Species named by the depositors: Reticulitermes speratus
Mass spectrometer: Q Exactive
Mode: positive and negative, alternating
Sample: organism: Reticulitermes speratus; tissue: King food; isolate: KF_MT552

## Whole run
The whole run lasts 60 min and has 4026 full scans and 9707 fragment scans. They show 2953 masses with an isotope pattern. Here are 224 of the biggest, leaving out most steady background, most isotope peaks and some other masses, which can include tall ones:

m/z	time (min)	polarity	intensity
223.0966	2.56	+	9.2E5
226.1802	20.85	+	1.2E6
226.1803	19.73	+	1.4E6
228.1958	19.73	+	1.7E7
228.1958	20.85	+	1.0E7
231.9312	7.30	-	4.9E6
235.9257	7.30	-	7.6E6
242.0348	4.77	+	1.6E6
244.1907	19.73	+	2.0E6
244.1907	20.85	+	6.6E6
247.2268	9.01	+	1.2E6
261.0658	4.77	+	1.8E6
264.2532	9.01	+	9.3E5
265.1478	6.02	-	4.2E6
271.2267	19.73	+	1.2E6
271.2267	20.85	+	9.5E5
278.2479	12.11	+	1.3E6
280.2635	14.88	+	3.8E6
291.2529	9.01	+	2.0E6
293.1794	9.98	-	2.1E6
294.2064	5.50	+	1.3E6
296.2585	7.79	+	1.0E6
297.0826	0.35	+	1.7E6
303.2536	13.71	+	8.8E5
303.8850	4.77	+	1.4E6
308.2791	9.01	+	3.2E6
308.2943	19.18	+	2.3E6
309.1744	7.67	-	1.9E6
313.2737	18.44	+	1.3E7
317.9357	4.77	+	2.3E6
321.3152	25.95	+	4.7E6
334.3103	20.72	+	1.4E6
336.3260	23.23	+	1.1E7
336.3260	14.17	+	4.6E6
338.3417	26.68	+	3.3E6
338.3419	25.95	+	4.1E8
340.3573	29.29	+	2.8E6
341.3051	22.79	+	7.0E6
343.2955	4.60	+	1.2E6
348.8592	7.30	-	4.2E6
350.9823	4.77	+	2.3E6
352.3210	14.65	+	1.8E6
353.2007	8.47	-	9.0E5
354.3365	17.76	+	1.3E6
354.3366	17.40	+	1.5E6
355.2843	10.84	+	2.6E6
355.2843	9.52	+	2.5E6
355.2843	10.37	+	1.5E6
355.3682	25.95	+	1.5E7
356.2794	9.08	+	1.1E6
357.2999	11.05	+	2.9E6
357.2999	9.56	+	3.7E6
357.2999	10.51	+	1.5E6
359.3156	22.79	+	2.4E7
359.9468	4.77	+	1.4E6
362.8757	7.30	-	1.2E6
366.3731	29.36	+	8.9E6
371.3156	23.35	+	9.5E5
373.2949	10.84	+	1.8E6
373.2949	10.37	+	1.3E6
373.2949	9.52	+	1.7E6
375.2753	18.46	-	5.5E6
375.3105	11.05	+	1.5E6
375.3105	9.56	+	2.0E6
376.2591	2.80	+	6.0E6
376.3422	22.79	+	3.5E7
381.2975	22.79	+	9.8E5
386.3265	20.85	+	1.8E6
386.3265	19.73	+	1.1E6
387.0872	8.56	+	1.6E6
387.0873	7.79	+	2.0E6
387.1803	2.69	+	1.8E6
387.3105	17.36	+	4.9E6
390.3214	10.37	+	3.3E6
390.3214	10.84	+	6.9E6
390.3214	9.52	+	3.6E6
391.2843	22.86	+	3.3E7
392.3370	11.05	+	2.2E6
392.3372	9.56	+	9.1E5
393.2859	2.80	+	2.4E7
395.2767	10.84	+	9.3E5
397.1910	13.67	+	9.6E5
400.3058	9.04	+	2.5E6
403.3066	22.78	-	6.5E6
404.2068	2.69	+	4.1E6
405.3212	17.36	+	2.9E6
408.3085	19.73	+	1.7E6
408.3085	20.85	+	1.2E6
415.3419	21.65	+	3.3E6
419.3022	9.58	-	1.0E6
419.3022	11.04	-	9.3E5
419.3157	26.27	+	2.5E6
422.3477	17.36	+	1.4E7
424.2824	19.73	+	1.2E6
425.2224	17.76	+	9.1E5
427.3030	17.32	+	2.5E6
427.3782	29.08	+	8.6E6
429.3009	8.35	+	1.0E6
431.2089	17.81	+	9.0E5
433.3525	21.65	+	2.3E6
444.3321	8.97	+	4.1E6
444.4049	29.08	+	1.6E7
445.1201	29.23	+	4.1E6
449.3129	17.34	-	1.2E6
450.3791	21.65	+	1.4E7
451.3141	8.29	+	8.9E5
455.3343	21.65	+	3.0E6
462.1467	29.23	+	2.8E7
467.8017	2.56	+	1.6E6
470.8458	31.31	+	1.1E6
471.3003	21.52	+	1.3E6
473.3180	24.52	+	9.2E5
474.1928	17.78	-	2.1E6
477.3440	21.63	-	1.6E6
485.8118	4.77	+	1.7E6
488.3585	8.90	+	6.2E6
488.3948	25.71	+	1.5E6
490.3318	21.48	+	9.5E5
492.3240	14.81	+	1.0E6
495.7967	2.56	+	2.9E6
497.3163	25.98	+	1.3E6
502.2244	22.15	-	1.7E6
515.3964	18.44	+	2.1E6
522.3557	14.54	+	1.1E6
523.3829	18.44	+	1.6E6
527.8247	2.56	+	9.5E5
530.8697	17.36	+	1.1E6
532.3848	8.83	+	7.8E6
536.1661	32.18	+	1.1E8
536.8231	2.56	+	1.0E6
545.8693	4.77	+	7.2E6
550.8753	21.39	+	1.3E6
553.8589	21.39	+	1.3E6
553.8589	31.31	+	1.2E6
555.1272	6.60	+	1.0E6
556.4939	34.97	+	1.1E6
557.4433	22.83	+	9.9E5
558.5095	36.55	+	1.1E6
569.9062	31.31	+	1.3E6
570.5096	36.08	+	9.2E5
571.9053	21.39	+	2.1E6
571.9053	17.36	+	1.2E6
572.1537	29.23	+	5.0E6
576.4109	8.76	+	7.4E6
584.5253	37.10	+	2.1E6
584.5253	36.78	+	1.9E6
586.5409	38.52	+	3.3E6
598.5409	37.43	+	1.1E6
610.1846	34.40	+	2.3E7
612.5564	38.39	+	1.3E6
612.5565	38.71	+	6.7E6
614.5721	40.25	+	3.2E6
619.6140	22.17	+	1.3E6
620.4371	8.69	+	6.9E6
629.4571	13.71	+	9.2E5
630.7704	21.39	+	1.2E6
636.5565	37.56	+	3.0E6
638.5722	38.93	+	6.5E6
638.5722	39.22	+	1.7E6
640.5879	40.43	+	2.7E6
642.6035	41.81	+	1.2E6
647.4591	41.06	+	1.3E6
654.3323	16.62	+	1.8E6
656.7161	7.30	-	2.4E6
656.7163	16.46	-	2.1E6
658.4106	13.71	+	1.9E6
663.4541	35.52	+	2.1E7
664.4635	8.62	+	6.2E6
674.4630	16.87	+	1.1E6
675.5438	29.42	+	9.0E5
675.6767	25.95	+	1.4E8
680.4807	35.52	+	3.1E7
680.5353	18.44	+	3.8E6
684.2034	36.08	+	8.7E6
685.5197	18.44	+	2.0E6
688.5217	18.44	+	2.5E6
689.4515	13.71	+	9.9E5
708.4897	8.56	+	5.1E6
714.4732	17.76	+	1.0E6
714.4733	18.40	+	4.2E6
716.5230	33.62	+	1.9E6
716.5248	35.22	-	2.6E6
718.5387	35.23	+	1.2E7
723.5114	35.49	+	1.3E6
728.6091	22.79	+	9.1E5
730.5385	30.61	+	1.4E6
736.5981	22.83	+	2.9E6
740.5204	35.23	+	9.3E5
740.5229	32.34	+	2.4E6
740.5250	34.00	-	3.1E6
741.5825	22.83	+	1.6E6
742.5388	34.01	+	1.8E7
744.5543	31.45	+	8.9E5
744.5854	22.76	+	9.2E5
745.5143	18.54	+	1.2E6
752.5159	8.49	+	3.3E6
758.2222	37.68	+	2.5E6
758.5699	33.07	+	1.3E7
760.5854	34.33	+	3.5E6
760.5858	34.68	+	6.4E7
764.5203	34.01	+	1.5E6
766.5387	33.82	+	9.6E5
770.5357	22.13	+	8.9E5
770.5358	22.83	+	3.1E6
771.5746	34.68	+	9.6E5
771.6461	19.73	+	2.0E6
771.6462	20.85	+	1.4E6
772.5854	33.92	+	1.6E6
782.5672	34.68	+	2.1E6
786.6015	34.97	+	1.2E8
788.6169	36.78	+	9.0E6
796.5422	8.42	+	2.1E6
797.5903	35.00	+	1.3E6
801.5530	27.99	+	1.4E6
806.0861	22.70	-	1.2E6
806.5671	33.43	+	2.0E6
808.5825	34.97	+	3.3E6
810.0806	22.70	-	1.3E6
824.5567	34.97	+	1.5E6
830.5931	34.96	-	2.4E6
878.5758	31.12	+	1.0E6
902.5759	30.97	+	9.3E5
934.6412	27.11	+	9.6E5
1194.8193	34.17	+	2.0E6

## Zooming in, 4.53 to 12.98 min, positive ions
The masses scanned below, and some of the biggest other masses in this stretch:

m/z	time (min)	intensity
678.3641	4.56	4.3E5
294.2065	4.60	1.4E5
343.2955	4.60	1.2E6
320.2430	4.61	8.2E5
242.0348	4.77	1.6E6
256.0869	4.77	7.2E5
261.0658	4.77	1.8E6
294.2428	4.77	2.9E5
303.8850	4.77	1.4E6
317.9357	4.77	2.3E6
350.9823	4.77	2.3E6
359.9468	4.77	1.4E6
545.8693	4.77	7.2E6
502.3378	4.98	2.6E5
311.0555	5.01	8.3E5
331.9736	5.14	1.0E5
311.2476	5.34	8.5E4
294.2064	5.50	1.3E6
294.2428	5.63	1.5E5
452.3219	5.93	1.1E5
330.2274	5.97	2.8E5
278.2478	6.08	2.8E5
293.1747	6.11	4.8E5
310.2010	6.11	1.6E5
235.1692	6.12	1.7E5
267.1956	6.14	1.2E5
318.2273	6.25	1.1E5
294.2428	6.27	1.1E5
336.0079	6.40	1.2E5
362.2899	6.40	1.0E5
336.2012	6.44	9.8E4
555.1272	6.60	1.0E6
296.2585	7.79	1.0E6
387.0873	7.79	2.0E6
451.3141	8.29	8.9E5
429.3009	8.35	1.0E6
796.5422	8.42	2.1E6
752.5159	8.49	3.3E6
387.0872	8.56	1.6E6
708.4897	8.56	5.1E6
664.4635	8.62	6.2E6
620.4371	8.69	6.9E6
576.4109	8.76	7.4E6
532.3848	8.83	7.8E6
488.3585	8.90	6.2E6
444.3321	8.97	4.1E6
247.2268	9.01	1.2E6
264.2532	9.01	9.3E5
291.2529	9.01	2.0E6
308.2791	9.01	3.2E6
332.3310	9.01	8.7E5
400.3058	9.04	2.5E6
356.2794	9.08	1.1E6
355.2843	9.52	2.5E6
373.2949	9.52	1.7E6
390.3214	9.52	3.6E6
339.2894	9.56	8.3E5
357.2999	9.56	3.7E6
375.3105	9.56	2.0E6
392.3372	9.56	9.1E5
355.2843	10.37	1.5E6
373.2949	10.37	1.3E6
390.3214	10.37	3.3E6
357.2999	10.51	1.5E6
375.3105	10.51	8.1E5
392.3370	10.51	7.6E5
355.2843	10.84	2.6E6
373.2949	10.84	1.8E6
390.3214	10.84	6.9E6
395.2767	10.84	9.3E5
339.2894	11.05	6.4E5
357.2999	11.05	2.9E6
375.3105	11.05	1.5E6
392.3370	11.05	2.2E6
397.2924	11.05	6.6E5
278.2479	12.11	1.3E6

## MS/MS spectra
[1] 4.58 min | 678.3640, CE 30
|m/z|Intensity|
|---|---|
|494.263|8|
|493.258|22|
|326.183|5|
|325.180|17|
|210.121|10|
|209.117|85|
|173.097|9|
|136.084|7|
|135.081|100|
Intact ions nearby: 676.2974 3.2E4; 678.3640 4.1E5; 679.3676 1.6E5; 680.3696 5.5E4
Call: [M+NH4]+ of C39H48O9; best candidate, uncertain: CC(C)(c1ccc(OCC(O)CO)cc1)c1ccc(OCC(O)COc2ccc(C(C)(C)c3ccc(OCC(O)CO)cc3)cc2)cc1. Confidence 0.56.
Peaks:
135.081: C9H11O+
173.097: C12H13O+
209.117: C12H17O3+
325.180: C21H25O3+
493.258: C30H37O6+
Possible structures for C39H48O9 [M+NH4]+ (probability):
CC(C)(c1ccc(OCC(O)CO)cc1)c1ccc(OCC(O)COc2ccc(C(C)(C)c3ccc(OCC(O)CO)cc3)cc2)cc1 (0.56)
COC(O)COc1ccc(C(C)(C)c2ccc(OCC(O)COc3ccc(C(C)(C)c4ccc(OCC(O)OC)cc4)cc3)cc2)cc1 (0.09)
none of these (0.35)

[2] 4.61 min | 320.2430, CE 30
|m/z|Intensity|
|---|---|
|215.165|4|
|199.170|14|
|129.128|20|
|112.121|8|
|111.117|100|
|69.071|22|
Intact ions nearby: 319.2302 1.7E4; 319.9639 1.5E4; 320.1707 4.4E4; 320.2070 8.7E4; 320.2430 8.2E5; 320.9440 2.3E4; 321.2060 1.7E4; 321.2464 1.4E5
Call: C16H34NO5+; most likely C16H30O5 as [M+NH4]+. No structure assigned. Confidence 0.95.
Peaks:
69.071: C5H9+
111.117: C8H15+
129.128: C8H17O+
199.170: C12H23O2+
215.165: C12H23O3+

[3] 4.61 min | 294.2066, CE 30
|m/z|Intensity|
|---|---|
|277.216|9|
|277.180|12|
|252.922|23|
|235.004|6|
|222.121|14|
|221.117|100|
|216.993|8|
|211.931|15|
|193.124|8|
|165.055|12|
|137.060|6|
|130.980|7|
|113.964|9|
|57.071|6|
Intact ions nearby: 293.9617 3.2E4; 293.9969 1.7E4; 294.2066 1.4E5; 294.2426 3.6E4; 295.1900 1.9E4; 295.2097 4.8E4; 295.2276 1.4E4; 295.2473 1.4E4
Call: Tentative composition C17H28NO3+. Another ion of the same compound would help confirm this. Confidence 0.70.
Peaks:
57.071: C4H9+
137.060: C8H9O2+
165.055: C9H9O3+
193.124: C12H17O2+
221.117: C13H17O3+ (loss of C4H11N)
277.180: C17H25O3+ (loss of NH3)

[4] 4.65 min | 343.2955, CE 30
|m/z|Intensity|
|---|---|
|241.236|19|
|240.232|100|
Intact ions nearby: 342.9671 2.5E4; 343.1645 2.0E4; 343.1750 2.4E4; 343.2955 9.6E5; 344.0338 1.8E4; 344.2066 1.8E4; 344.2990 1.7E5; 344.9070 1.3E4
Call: The ion is C19H39N2O3+. Confidence 1.00.
Peaks:
240.232: C15H30NO+

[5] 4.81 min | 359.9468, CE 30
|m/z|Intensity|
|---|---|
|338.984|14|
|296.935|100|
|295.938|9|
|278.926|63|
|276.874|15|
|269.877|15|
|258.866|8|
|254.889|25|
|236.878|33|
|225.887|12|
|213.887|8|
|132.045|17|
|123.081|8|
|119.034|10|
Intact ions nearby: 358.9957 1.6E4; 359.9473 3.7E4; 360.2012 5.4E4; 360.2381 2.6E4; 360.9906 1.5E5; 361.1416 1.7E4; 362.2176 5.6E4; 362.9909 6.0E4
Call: Likely inorganic or metal-containing ion. Confidence 0.80. The spectrum may be mixed.

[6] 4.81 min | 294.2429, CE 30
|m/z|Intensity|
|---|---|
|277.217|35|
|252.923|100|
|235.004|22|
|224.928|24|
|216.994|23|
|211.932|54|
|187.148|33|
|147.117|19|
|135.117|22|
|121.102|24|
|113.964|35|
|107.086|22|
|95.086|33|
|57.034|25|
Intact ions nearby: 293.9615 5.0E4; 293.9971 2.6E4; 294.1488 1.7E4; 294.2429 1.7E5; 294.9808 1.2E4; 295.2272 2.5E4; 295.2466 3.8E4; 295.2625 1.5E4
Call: Tentative composition C18H32NO2+. Confidence 0.84.
Peaks:
57.034: C3H5O+
95.086: C7H11+
107.086: C8H11+
121.102: C9H13+
135.117: C10H15+
147.117: C11H15+
277.217: C18H29O2+ (loss of NH3)
Possible structures (probability):
19-Nor-5-androstenediol, CC12CCC3C4CCC(O)CC4=CCC3C1CCC2O as [M+NH4]+ (0.07)
19 norandrosterone, CC12CCC3C4CCC(O)CC4CCC3C1CCC2=O as [M+NH4]+ (0.06)
Bolandiol, CC12CCC3C4CCC(O)C=C4CCC3C1CCC2O as [M+NH4]+ (0.05)
18-aminooctadeca-9,12,15-trienoic acid, NCCC=CCC=CCC=CCCCCCCCC(=O)O as [M+H]+ (0.04)
none of these (0.78)

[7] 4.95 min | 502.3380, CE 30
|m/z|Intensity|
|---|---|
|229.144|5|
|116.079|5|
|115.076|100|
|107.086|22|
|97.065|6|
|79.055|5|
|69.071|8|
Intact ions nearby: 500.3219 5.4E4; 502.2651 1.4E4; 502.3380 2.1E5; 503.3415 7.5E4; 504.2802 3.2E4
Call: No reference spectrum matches. Candidate ion formulas, none certain: C26H48NO8+ 0.69. If C26H48NO8+: assigned ions: 229.144 C12H21O4+, 115.076 C6H11O2+, 107.086 C8H11+, 97.065 C6H9O+, 79.055 C6H7+, 69.071 C5H9+.

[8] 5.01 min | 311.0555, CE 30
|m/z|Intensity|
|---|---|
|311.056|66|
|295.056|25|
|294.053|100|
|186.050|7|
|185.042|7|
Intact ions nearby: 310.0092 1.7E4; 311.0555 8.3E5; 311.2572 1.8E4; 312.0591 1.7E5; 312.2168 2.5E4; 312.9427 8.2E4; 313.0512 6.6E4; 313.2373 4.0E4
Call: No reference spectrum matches. Candidate ion formulas, none certain: C17H11O6+ 0.35.

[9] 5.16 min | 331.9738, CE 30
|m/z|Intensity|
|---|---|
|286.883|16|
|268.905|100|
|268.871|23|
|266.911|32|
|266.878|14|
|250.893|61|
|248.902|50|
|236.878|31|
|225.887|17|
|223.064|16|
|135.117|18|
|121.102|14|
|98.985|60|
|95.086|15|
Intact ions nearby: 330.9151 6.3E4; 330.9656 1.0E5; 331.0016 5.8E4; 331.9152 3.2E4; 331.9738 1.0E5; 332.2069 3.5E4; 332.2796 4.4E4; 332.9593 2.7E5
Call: Likely inorganic or metal-containing ion. Confidence 0.80. The spectrum may be mixed.

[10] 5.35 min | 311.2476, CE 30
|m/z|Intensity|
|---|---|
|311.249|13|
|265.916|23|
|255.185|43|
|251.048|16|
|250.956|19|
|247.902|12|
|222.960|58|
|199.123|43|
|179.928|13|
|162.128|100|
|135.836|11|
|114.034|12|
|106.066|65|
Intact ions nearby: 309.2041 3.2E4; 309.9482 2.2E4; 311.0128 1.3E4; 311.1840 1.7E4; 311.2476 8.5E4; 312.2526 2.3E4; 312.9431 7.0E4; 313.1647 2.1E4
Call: [M+H]+ of C21H30N2; best candidate, uncertain: N-butan-2-yl-4-[[4-(butan-2-ylamino)phenyl]methyl]aniline, CCC(C)Nc1ccc(Cc2ccc(NC(C)CC)cc2)cc1. Confidence 0.63.
Peaks:
106.066: C7H8N+
162.128: C11H16N+
199.123: C13H15N2+
255.185: C17H23N2+ (loss of C4H8)
311.249: C21H31N2+ precursor
Possible structures for C21H30N2 [M+H]+ (probability):
N-butan-2-yl-4-[[4-(butan-2-ylamino)phenyl]methyl]aniline, CCC(C)Nc1ccc(Cc2ccc(NC(C)CC)cc2)cc1 (0.63)
4-[(4-amino-3-butan-2-ylphenyl)methyl]-2-butan-2-ylaniline, CCC(C)c1cc(Cc2ccc(N)c(C(C)CC)c2)ccc1N (0.04)
none of these (0.33)

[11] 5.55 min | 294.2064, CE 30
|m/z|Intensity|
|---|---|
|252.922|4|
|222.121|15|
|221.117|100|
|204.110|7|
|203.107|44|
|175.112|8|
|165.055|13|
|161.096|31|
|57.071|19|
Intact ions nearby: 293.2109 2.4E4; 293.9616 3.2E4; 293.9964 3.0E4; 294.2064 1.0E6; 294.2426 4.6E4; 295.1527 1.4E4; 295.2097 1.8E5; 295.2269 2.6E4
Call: The ion is C17H28NO3+. Confidence 1.00.
Peaks:
57.071: C4H9+
161.096: C11H13O+
165.055: C9H9O3+
175.112: C12H15O+
221.117: C13H17O3+ (loss of C4H11N)

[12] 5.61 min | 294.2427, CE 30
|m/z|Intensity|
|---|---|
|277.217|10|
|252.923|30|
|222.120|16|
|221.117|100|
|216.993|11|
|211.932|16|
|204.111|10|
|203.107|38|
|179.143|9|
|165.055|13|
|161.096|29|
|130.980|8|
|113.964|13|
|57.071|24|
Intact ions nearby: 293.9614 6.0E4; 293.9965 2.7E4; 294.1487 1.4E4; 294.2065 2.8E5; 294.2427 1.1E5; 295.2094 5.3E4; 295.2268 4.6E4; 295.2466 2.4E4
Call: Tentative composition C18H32NO2+. Some main peaks are unassigned, so the spectrum may be mixed. The spectrum may be mixed.

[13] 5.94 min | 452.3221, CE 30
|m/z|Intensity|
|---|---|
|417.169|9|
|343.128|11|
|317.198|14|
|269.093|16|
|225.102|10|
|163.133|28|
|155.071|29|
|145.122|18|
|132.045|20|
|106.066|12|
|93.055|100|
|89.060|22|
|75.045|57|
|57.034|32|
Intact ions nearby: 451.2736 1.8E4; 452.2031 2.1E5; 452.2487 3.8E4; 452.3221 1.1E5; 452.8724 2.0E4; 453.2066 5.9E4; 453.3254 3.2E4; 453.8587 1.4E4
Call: Tentative composition C22H46NO8+. This spectrum alone may not be enough to confirm it. Confidence 0.67. The spectrum may be mixed.
Peaks:
57.034: C3H5O+
75.045: C3H7O2+
89.060: C4H9O2+
93.055: C3H9O3+
145.122: C8H17O2+
155.071: C8H11O3+
163.133: C8H19O3+

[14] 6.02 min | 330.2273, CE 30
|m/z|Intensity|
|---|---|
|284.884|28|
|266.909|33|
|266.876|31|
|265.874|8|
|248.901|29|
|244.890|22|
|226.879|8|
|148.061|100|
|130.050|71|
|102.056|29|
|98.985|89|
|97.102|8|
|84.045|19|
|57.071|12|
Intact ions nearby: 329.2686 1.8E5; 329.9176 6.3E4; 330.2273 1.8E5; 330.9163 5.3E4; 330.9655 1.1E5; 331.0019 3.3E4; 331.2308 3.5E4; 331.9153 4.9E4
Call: [M+H]+ of C17H31NO5; probably glutamate dodecanoic acid, CCCCCCCCCCCC(=O)NC(CCC(=O)O)C(=O)O or a near isomer. Some main peaks are unassigned, so the spectrum may be mixed. The spectrum may be mixed.

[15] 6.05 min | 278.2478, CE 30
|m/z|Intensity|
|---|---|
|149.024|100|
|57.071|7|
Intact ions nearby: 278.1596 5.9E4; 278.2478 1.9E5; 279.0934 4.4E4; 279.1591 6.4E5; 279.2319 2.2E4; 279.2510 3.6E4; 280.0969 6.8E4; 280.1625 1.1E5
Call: Tentative composition C18H32NO+. This spectrum alone may not be enough to confirm it. Some main peaks are unassigned, so the spectrum may be mixed.

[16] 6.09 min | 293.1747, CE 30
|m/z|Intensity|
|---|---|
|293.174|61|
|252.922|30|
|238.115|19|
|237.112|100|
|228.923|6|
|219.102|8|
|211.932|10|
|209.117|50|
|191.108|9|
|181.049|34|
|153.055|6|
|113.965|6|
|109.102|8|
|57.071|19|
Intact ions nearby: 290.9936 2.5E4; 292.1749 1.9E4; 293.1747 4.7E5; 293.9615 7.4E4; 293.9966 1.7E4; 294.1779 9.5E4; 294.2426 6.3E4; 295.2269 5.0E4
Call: Tentative composition C17H25O4+. This spectrum alone may not be enough to confirm it. Confidence 0.77.
Peaks:
57.071: C4H9+
109.102: C8H13+
153.055: C8H9O3+
181.049: C9H9O4+
191.108: C12H15O2+
209.117: C12H17O3+ (loss of C5H8O)
219.102: C13H15O3+ (loss of C4H10O)
237.112: C13H17O4+ (loss of C4H8)
293.174: C17H25O4+ precursor

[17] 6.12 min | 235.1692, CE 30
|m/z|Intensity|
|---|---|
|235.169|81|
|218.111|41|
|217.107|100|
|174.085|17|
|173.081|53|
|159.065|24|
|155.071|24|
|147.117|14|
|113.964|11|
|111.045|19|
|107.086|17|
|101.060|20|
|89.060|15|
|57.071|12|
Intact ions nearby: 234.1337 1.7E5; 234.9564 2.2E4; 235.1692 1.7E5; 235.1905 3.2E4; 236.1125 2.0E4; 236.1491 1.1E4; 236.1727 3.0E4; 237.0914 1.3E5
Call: Tentative composition C15H23O2+. This spectrum alone may not be enough to confirm it. Some main peaks are unassigned, so the spectrum may be mixed.

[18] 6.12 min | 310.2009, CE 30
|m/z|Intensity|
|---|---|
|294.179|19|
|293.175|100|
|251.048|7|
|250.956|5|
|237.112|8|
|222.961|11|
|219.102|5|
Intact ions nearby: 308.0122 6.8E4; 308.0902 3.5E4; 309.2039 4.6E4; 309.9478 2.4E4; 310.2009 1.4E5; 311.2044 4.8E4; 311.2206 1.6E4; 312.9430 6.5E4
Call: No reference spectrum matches. Candidate ion formulas, none certain: C17H28NO4+ 0.82. If C17H28NO4+: fragment formulas: 293.175 C17H25O4+, 237.112 C13H17O4+. Precursor loses NH3 to 293.175.

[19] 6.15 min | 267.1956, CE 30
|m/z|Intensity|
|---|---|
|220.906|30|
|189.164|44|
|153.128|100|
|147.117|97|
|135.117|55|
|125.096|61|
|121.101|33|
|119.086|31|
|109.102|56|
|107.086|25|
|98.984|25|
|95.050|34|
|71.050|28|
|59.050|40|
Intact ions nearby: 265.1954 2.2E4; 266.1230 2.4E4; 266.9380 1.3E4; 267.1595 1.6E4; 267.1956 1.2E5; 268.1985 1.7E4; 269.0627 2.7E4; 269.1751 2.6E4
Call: The ion is C16H27O3+. Confidence 1.00.
Peaks:
59.050: C3H7O+
71.050: C4H7O+
95.050: C6H7O+
107.086: C8H11+
109.102: C8H13+
119.086: C9H11+
121.101: C9H13+
125.096: C8H13O+
135.117: C10H15+
147.117: C11H15+
153.128: C10H17O+
189.164: C14H21+ (loss of C2H6O3)

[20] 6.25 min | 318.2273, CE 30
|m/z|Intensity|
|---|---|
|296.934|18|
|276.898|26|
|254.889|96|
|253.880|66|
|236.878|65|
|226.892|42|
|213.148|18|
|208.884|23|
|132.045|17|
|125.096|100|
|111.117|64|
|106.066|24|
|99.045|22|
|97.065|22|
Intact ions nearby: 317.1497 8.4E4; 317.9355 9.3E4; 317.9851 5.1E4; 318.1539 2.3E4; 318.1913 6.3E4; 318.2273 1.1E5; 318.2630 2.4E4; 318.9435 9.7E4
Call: The ion is C16H32NO5+. Some main peaks are unassigned, so the spectrum may be mixed. The spectrum may be mixed.

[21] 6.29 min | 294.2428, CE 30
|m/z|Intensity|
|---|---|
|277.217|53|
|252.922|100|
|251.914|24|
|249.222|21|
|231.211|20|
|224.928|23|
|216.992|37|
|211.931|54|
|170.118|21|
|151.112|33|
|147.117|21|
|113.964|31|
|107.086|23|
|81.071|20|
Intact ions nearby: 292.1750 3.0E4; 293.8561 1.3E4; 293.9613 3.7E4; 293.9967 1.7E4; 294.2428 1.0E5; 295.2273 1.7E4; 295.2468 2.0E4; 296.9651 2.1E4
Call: Tentative composition C18H32NO2+. Some main peaks are unassigned, so the spectrum may be mixed.

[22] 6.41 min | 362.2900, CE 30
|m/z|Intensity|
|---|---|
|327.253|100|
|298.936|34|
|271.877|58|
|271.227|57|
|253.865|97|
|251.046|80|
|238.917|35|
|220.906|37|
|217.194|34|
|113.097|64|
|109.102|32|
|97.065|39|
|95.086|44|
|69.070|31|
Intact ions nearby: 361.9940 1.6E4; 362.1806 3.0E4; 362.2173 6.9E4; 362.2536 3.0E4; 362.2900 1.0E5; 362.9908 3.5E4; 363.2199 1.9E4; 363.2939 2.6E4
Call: Tentative composition C19H40NO5+. Confidence 0.55. The spectrum may be mixed.
Peaks:
69.070: C5H9+
95.086: C7H11+
97.065: C6H9O+
109.102: C8H13+
113.097: C7H13O+
271.227: C16H31O3+ (loss of C3H9NO2)
327.253: C19H35O4+ (loss of H2O + NH3)

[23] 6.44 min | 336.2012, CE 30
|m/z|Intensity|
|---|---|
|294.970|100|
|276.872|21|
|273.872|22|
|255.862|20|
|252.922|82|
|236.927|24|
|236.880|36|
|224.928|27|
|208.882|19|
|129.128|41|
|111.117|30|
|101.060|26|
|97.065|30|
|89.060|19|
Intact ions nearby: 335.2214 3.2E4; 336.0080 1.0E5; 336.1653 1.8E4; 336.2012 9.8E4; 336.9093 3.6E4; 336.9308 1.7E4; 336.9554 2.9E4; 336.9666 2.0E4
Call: Tentative composition C15H30NO7+. This spectrum alone may not be enough to confirm it. Some main peaks are unassigned, so the spectrum may be mixed. The spectrum may be mixed.

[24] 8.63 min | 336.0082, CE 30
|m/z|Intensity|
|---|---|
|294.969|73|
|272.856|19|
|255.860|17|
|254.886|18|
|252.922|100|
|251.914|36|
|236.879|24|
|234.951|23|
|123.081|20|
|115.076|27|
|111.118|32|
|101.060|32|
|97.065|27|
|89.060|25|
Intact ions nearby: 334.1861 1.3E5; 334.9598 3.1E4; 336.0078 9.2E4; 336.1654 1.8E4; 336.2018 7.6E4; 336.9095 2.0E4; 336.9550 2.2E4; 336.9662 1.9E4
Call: Likely metal adduct ion. Confidence 0.54. The spectrum may be mixed.

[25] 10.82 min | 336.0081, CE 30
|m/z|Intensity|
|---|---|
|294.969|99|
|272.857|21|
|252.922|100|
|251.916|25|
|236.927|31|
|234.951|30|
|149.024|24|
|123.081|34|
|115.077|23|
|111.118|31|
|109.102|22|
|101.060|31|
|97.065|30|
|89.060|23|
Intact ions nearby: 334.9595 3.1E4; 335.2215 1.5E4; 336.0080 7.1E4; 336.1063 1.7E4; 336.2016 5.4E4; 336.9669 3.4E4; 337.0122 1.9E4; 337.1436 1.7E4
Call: Likely metal adduct ion. Confidence 0.54. The spectrum may be mixed.

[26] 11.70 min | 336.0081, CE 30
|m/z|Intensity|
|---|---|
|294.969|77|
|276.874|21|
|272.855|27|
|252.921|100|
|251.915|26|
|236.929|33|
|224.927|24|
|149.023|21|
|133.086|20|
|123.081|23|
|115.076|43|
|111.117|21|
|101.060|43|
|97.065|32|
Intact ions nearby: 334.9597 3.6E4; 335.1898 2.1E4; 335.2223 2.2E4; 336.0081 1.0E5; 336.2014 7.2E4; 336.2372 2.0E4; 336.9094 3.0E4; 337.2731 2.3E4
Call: Likely metal adduct ion. Confidence 0.54. The spectrum may be mixed.

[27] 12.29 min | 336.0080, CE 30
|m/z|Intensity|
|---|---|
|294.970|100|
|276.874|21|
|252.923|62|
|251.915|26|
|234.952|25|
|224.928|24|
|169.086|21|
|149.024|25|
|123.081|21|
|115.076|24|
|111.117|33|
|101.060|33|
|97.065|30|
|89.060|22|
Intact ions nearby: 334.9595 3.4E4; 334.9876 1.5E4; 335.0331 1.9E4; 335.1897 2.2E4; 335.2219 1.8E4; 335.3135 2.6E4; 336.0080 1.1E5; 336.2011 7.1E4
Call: Likely metal adduct ion. Confidence 0.54. The spectrum may be mixed.

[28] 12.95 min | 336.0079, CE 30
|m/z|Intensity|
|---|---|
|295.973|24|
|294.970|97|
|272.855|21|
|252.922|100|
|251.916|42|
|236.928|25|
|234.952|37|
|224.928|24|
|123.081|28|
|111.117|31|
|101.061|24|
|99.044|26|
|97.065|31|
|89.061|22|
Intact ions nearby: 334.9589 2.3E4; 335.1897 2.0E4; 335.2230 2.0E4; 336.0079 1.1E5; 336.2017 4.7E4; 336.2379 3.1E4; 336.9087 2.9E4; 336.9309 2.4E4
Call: Likely metal adduct ion. Confidence 0.54. The spectrum may be mixed.

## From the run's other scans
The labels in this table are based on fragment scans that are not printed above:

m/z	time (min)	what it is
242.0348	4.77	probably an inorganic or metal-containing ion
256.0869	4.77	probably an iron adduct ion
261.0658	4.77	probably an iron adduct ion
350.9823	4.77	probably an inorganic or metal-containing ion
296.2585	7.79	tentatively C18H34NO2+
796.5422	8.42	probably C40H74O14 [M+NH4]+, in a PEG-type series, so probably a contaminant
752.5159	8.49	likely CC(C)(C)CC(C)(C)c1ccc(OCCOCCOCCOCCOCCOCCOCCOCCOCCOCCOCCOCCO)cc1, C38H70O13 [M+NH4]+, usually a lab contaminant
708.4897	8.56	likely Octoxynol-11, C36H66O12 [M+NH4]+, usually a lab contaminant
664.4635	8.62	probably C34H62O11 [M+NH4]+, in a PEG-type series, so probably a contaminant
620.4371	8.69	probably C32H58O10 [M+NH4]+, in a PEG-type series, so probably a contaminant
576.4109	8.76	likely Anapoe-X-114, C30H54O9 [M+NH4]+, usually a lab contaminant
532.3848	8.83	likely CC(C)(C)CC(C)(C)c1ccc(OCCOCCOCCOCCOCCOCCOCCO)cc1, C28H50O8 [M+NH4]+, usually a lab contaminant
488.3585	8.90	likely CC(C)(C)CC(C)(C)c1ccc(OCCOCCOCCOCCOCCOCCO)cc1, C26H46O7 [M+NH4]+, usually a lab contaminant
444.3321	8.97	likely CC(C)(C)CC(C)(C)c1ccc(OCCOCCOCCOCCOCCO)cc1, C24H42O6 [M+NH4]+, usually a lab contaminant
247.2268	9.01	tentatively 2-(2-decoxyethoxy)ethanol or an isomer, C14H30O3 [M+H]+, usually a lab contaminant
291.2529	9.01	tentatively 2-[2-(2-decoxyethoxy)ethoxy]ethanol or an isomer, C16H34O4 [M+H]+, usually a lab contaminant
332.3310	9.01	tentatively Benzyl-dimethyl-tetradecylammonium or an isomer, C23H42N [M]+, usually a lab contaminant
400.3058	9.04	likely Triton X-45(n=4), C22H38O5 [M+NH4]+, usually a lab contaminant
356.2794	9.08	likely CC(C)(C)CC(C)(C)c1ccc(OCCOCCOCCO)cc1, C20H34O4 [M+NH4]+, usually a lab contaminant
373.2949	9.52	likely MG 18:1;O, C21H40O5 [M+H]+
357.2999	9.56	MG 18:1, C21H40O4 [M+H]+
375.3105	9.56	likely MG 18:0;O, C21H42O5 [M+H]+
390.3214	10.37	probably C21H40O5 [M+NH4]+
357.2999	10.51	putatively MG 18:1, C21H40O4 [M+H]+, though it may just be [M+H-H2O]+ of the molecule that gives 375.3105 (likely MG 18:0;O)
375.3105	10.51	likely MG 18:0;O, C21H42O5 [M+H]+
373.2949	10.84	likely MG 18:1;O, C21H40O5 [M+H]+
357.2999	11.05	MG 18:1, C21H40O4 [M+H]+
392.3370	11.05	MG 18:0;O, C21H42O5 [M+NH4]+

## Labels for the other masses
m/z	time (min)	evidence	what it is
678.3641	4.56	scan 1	tentatively CC(C)(c1ccc(OCC(O)CO)cc1)c1ccc(OCC(O)COc2ccc(C(C)(C)c3ccc(OCC(O)CO)cc3)cc2)cc1, C39H48O9 [M+NH4]+, usually a lab contaminant
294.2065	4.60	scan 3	tentatively C17H28NO3+
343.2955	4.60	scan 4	C19H39N2O3+
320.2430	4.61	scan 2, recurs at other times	probably C16H30O5 [M+NH4]+ (perhaps background, or a peak's tail)
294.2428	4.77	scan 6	tentatively C18H32NO2+
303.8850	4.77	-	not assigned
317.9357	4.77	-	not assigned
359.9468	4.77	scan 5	probably an inorganic or metal-containing ion
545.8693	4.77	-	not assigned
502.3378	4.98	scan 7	not assigned
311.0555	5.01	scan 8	not assigned
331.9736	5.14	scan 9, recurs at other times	probably an inorganic or metal-containing ion (perhaps background, or a peak's tail)
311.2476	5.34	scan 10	tentatively N-butan-2-yl-4-[[4-(butan-2-ylamino)phenyl]methyl]aniline, C21H30N2 [M+H]+, usually a lab contaminant
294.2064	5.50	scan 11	C17H28NO3+
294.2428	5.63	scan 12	tentatively C18H32NO2+ (the spectrum may be mixed)
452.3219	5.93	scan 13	tentatively C22H46NO8+ (the spectrum may be mixed)
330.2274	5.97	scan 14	likely glutamate dodecanoic acid or an isomer, C17H31NO5 [M+H]+ (the spectrum may be mixed)
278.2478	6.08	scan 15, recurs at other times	tentatively C18H32NO+ (the spectrum may be mixed) (perhaps background, or a peak's tail)
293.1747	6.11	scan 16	tentatively C17H25O4+
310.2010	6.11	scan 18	not assigned
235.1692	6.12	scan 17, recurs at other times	tentatively C15H23O2+ (the spectrum may be mixed) (perhaps background, or a peak's tail)
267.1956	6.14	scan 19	C16H27O3+
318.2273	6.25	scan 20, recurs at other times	probably C16H32NO5+ (the spectrum may be mixed) (perhaps background, or a peak's tail)
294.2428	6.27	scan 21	tentatively C18H32NO2+ (the spectrum may be mixed)
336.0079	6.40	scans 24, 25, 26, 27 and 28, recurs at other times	probably a metal adduct ion (perhaps background, or a peak's tail)
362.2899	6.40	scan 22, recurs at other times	tentatively C19H40NO5+ (the spectrum may be mixed) (perhaps background, or a peak's tail)
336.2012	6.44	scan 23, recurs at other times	tentatively C15H30NO7+ (the spectrum may be mixed) (perhaps background, or a peak's tail)
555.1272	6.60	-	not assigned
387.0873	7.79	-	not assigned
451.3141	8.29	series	likely a PEG-type polymer or detergent, one of a series 44.026 Da apart in neutral mass
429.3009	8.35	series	likely a PEG-type polymer or detergent, one of a series 44.026 Da apart in neutral mass
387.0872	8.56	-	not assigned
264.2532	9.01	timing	probably [M+NH4]+ of the molecule that gives 247.2268 (tentatively 2-(2-decoxyethoxy)ethanol or an isomer), usually a lab contaminant
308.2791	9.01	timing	probably [M+NH4]+ of the molecule that gives 291.2529 (tentatively 2-[2-(2-decoxyethoxy)ethoxy]ethanol or an isomer), usually a lab contaminant
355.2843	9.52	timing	probably [M+H-H2O]+ of the molecule that gives 373.2949 (likely MG 18:1;O)
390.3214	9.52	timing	probably [M+NH4]+ of the molecule that gives 373.2949 (likely MG 18:1;O)
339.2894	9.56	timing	probably [M+H-H2O]+ of the molecule that gives 357.2999 (MG 18:1)
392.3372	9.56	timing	probably [M+NH4]+ of the molecule that gives 375.3105 (likely MG 18:0;O)
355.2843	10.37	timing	probably [M+H-H2O]+ of the molecule that gives 390.3214 (C21H40O5)
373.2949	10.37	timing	probably [M+H]+ of the molecule that gives 390.3214 (C21H40O5)
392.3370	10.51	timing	probably [M+NH4]+ of the molecule that gives 375.3105 (likely MG 18:0;O)
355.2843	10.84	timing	probably [M+H-H2O]+ of the molecule that gives 373.2949 (likely MG 18:1;O)
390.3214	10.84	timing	probably [M+NH4]+ of the molecule that gives 373.2949 (likely MG 18:1;O)
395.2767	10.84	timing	probably [M+Na]+ of the molecule that gives 373.2949 (likely MG 18:1;O)
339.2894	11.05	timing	probably [M+H-H2O]+ of the molecule that gives 357.2999 (MG 18:1)
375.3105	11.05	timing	probably [M+H]+ of the molecule that gives 392.3370 (MG 18:0;O)
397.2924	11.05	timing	probably [M+Na]+ of the molecule that gives 392.3370 (MG 18:0;O)
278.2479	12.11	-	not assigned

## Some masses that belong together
- At 9.01 min, 2 masses probably come from one molecule, tentatively 2-[2-(2-decoxyethoxy)ethoxy]ethanol or an isomer (C16H34O4), usually a lab contaminant: 291.2529 [M+H]+ and 308.2791 [M+NH4]+.
- At 9.01 min, 2 masses probably come from one molecule, tentatively 2-(2-decoxyethoxy)ethanol or an isomer (C14H30O3), usually a lab contaminant: 247.2268 [M+H]+ and 264.2532 [M+NH4]+.
- At 9.52 min, 3 masses probably come from one molecule, likely MG 18:1;O (C21H40O5): 373.2949 [M+H]+, 390.3214 [M+NH4]+ and 355.2843 [M+H-H2O]+.
- At 9.56 min, 2 masses probably come from one molecule, MG 18:1 (C21H40O4): 357.2999 [M+H]+ and 339.2894 [M+H-H2O]+.
- At 9.56 min, 2 masses probably come from one molecule, likely MG 18:0;O (C21H42O5): 375.3105 [M+H]+ and 392.3372 [M+NH4]+.
- At 10.37 min, 3 masses probably come from one molecule, C21H40O5: 390.3214 [M+NH4]+, 373.2949 [M+H]+ and 355.2843 [M+H-H2O]+.
- At 10.51 min, 2 masses probably come from one molecule, likely MG 18:0;O (C21H42O5): 375.3105 [M+H]+ and 392.3370 [M+NH4]+.
- At 10.84 min, 4 masses probably come from one molecule, likely MG 18:1;O (C21H40O5): 373.2949 [M+H]+, 395.2767 [M+Na]+, 390.3214 [M+NH4]+ and 355.2843 [M+H-H2O]+.
- At 11.05 min, 2 masses probably come from one molecule, MG 18:1 (C21H40O4): 357.2999 [M+H]+ and 339.2894 [M+H-H2O]+.
- At 11.05 min, 3 masses probably come from one molecule, MG 18:0;O (C21H42O5): 392.3370 [M+NH4]+, 375.3105 [M+H]+ and 397.2924 [M+Na]+.